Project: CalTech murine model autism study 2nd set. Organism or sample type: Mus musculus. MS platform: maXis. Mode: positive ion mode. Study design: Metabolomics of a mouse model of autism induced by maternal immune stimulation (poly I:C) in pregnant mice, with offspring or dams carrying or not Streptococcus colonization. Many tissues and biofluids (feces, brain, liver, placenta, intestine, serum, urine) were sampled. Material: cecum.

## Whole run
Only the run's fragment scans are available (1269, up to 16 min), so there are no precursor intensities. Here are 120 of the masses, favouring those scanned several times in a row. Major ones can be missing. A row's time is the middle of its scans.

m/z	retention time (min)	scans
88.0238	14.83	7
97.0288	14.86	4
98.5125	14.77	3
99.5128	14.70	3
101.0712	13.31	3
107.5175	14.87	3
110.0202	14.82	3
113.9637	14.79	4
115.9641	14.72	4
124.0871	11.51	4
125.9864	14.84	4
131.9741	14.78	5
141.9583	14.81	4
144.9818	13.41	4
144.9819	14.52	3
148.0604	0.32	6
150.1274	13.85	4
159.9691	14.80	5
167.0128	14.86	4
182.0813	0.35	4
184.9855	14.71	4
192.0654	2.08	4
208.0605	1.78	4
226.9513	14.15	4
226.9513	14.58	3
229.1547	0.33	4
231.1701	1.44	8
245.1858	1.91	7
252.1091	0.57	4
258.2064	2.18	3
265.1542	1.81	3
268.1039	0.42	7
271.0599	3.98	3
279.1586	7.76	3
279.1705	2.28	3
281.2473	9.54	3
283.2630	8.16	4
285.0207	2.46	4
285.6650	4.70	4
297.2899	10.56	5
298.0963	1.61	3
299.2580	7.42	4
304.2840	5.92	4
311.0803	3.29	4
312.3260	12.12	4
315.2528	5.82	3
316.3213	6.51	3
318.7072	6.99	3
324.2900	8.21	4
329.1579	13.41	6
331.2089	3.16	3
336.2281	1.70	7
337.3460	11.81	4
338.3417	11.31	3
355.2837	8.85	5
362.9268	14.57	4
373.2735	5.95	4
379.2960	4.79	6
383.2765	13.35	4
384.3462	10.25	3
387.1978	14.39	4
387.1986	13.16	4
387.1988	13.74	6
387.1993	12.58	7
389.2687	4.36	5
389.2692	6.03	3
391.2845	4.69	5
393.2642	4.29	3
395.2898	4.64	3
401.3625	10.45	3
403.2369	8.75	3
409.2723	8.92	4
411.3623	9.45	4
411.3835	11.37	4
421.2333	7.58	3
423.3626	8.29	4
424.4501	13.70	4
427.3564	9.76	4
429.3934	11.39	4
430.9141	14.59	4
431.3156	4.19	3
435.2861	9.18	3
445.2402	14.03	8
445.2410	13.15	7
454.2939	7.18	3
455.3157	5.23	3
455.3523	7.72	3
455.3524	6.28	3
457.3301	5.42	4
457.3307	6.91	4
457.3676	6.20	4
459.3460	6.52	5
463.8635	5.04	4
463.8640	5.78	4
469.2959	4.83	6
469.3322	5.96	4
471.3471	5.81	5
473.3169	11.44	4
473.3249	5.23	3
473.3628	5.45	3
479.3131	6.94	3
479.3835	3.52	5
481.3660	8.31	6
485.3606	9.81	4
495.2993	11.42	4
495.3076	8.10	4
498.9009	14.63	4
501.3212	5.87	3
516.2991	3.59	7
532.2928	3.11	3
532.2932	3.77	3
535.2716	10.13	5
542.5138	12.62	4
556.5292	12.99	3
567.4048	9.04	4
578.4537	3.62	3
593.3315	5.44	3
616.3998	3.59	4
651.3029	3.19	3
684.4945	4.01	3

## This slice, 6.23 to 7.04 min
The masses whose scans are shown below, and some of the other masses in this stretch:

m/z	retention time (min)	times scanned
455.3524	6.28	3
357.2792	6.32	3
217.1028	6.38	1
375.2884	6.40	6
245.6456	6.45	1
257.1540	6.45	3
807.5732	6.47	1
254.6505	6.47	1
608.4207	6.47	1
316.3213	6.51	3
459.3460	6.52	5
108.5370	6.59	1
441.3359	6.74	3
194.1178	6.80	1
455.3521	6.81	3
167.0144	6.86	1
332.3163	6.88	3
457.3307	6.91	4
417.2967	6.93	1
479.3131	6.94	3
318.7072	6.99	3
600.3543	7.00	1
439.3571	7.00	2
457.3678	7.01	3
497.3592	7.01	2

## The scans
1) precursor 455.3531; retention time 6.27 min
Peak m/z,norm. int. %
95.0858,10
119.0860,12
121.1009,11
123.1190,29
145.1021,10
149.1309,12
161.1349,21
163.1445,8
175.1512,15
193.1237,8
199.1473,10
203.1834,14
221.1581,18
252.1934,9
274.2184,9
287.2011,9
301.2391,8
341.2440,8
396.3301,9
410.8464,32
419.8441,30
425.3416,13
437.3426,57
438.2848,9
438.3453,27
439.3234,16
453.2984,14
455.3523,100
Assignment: Composition C30H47O3+; not identified further.

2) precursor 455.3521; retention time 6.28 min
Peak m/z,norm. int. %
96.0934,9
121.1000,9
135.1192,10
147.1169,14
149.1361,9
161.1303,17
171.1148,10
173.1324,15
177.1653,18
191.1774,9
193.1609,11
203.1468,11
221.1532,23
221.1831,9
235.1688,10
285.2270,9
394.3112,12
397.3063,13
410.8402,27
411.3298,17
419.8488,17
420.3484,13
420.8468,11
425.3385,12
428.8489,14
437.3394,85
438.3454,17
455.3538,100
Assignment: Composition C30H47O3+; not identified further.

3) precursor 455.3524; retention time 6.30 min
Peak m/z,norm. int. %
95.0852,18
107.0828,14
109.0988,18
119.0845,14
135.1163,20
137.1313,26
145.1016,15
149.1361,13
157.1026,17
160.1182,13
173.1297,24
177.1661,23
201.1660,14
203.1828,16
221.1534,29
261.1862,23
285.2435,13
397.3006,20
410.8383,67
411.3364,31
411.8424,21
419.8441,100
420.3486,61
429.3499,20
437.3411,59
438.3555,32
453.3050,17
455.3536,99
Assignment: Composition C30H47O3+; not identified further. Some main peaks are unassigned, so the spectrum may be mixed.

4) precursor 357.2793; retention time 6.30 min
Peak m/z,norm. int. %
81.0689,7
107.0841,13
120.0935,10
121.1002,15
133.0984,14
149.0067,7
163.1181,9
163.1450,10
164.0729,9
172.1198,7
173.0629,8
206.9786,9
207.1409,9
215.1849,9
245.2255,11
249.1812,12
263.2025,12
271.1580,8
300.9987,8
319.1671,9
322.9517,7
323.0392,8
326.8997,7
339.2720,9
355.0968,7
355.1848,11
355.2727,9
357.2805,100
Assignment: Ion formula probably C24H37O2+.

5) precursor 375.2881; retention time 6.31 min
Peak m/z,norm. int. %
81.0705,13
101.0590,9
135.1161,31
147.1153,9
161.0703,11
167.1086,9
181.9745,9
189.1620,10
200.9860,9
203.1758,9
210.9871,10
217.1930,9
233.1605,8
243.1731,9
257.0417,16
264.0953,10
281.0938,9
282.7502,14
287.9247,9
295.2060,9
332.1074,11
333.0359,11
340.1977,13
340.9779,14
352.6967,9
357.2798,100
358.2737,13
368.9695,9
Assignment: Ion formula probably C24H39O3+.
Peak assignments:
- 357.2798: C24H37O2+ (loss of H2O)
- 295.2060: C21H27O+
- 243.1731: C17H23O+
- 135.1161: C10H15+
- 101.0590: C5H9O2+
- 81.0705: C6H9+

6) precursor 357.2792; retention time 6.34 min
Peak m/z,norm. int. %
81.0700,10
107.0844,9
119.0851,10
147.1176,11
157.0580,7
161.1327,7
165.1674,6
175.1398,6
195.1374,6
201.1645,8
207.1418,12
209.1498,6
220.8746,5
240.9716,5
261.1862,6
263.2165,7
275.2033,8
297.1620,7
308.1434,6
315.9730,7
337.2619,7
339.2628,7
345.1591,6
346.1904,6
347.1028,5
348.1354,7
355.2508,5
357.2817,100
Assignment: Ion formula probably C24H37O2+.

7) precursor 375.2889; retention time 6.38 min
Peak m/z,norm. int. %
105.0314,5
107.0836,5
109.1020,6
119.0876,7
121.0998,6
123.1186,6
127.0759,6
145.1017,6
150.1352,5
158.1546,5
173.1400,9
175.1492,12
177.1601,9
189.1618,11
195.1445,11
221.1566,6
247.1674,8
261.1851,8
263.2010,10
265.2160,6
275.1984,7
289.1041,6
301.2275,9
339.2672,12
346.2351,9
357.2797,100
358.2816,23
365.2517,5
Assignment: Composition C24H39O3+; not identified further.
Peak assignments:
- 357.2797: C24H37O2+ (loss of H2O)
- 339.2672: C24H35O+ (loss of 2 H2O)
- 265.2160: C17H29O2+
- 263.2010: C17H27O2+
- 261.1851: C17H25O2+
- 175.1492: C13H19+
- 145.1017: C11H13+
- 127.0759: C7H11O2+
- 109.1020: C8H13+

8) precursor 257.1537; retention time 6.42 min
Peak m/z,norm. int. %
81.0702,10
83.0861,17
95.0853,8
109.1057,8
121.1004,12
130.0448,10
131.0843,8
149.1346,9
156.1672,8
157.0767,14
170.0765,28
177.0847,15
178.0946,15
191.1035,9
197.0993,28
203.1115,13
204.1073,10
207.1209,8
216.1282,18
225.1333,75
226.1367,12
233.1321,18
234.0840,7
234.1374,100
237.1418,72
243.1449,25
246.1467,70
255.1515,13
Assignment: Fragments with one fitting formula: 95.0853 C7H11+, 83.0861 C6H11+, 81.0702 C6H9+.

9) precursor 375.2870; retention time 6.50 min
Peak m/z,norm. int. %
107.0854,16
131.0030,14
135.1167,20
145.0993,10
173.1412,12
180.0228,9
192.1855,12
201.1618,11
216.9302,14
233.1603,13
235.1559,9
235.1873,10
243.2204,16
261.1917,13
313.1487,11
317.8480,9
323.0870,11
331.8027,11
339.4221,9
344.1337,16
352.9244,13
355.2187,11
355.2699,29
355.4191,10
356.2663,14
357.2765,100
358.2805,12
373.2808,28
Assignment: Composition C24H39O3+; not identified further. This scan alone may not settle the call. Some main peaks are unassigned, so the spectrum may be mixed.

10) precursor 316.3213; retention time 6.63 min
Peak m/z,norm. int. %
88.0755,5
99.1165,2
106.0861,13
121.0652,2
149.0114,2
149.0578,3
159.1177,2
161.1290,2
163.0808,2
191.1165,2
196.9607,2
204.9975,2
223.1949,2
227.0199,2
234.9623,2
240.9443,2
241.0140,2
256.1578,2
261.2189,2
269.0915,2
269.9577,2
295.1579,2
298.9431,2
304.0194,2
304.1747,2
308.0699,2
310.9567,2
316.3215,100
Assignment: Ion formula probably C19H42NO2+.

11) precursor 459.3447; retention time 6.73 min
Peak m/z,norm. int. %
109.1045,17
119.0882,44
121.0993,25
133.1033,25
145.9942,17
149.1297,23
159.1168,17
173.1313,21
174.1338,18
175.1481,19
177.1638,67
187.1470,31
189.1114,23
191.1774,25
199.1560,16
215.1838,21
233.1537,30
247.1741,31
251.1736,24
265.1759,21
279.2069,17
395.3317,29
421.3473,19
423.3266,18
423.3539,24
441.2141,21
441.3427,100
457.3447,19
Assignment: Composition C29H47O4+; not identified further. This scan alone may not settle the call. Some main peaks are unassigned, so the spectrum may be mixed.

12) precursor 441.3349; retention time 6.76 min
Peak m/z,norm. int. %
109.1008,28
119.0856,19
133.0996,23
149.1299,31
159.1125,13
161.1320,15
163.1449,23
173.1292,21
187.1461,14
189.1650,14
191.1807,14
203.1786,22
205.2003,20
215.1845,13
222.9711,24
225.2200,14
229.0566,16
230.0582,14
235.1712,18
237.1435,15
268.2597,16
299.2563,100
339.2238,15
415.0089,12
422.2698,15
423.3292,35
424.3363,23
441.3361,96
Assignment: Ion formula probably C29H45O3+.

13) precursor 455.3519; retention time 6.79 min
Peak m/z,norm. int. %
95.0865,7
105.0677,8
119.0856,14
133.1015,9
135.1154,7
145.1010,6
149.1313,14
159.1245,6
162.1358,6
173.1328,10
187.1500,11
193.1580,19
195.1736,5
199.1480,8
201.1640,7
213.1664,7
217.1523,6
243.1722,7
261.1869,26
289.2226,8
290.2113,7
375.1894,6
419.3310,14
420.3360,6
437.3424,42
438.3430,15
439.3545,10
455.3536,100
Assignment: Composition C30H47O3+; not identified further.

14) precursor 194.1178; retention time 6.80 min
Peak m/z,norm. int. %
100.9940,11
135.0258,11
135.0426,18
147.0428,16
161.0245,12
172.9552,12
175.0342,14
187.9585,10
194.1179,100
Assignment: Ion formula probably C11H16NO2+.

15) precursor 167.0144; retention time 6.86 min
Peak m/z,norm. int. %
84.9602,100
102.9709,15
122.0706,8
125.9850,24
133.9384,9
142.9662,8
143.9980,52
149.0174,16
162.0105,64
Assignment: Reads as manganese adduct ion (MnC6H10NO+).

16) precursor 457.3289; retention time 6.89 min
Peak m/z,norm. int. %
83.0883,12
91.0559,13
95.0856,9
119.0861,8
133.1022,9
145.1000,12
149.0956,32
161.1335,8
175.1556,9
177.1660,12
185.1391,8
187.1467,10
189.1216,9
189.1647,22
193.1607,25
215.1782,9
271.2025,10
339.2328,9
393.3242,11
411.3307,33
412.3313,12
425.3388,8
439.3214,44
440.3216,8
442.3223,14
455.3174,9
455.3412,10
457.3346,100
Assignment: Ion formula probably C29H45O4+. This scan alone may not settle the call.

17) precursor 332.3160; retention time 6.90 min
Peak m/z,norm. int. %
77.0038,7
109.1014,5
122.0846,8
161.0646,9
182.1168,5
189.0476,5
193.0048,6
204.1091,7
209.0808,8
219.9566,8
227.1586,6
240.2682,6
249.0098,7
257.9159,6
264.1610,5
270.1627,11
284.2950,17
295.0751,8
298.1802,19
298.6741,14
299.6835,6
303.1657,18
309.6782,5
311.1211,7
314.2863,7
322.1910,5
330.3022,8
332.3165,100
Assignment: Ion formula probably C19H42NO3+. This scan alone may not settle the call.

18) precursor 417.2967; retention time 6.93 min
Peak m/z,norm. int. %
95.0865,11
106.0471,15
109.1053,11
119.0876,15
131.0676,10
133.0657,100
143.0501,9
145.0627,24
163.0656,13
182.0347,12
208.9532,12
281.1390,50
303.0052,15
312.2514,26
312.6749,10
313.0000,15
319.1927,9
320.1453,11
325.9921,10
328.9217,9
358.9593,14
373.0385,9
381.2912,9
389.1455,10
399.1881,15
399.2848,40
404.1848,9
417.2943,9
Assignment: Composition C21H41N2O6+; not identified further. This scan alone may not settle the call. Some main peaks are unassigned, so the spectrum may be mixed.

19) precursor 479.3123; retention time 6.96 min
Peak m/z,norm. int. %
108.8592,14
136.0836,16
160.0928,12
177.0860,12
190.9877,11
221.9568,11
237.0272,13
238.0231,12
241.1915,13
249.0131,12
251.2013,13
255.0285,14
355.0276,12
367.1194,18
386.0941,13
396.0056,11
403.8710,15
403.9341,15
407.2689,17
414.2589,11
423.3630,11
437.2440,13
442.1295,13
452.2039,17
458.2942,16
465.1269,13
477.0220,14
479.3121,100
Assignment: Ion formula probably C26H43N2O6+. This scan alone may not settle the call. Some main peaks are unassigned, so the spectrum may be mixed.

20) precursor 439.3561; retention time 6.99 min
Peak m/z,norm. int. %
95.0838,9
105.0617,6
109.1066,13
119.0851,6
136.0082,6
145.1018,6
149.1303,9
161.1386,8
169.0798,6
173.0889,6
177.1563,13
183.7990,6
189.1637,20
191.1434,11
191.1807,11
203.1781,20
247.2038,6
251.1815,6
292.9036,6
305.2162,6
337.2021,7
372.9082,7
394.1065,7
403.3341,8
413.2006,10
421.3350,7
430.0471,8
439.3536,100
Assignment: Neutral losses: 2 H2O to 403.3341. Fragments with one fitting formula: 145.1018 C11H13+.

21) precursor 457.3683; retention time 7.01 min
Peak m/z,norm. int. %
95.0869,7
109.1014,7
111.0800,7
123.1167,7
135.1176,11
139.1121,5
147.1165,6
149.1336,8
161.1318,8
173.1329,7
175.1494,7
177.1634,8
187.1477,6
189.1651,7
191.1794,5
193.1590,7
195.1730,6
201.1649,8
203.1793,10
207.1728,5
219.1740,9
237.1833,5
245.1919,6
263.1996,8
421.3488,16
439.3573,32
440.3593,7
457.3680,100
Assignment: Composition C30H49O3+; not identified further.
Peak assignments:
- 457.3680: precursor
- 439.3573: C30H47O2+ (loss of H2O)
- 421.3488: C30H45O+ (loss of 2 H2O)
- 263.1996: C17H27O2+
- 245.1919: C17H25O+
- 219.1740: C15H23O+
- 203.1793: C15H23+
- 201.1649: C15H21+
- 193.1590: C13H21O+
- 191.1794: C14H23+
- 189.1651: C14H21+
- 187.1477: C14H19+
- 177.1634: C13H21+
- 175.1494: C13H19+
- 173.1329: C13H17+
- 161.1318: C12H17+
- 149.1336: C11H17+
- 147.1165: C11H15+
- 139.1121: C9H15O+
- 135.1176: C10H15+
- 123.1167: C9H15+
- 111.0800: C7H11O+
- 109.1014: C8H13+
- 95.0869: C7H11+

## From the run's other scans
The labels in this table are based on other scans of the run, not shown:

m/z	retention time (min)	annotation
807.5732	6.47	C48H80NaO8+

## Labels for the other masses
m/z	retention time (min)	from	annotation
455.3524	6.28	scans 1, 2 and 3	probably C30H47O3+
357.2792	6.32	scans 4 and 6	tentatively C24H37O2+
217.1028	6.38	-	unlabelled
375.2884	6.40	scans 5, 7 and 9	tentatively C24H39O3+
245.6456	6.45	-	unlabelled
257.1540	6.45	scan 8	unlabelled
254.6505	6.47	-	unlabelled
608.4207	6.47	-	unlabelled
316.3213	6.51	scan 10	tentatively C19H42NO2+
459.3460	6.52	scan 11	probably C29H47O4+ (the spectrum may be mixed)
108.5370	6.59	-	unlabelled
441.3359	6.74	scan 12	tentatively C29H45O3+
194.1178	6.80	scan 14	tentatively C11H16NO2+
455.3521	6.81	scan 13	probably C30H47O3+
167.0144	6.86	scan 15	probably a manganese adduct ion
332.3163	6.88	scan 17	tentatively C19H42NO3+
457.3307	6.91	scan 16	tentatively C29H45O4+
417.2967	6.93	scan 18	probably C21H41N2O6+ (the spectrum may be mixed)
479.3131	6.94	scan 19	tentatively C26H43N2O6+ (the spectrum may be mixed)
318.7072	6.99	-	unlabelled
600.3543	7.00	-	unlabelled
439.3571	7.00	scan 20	unlabelled
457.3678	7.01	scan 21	C30H49O3+
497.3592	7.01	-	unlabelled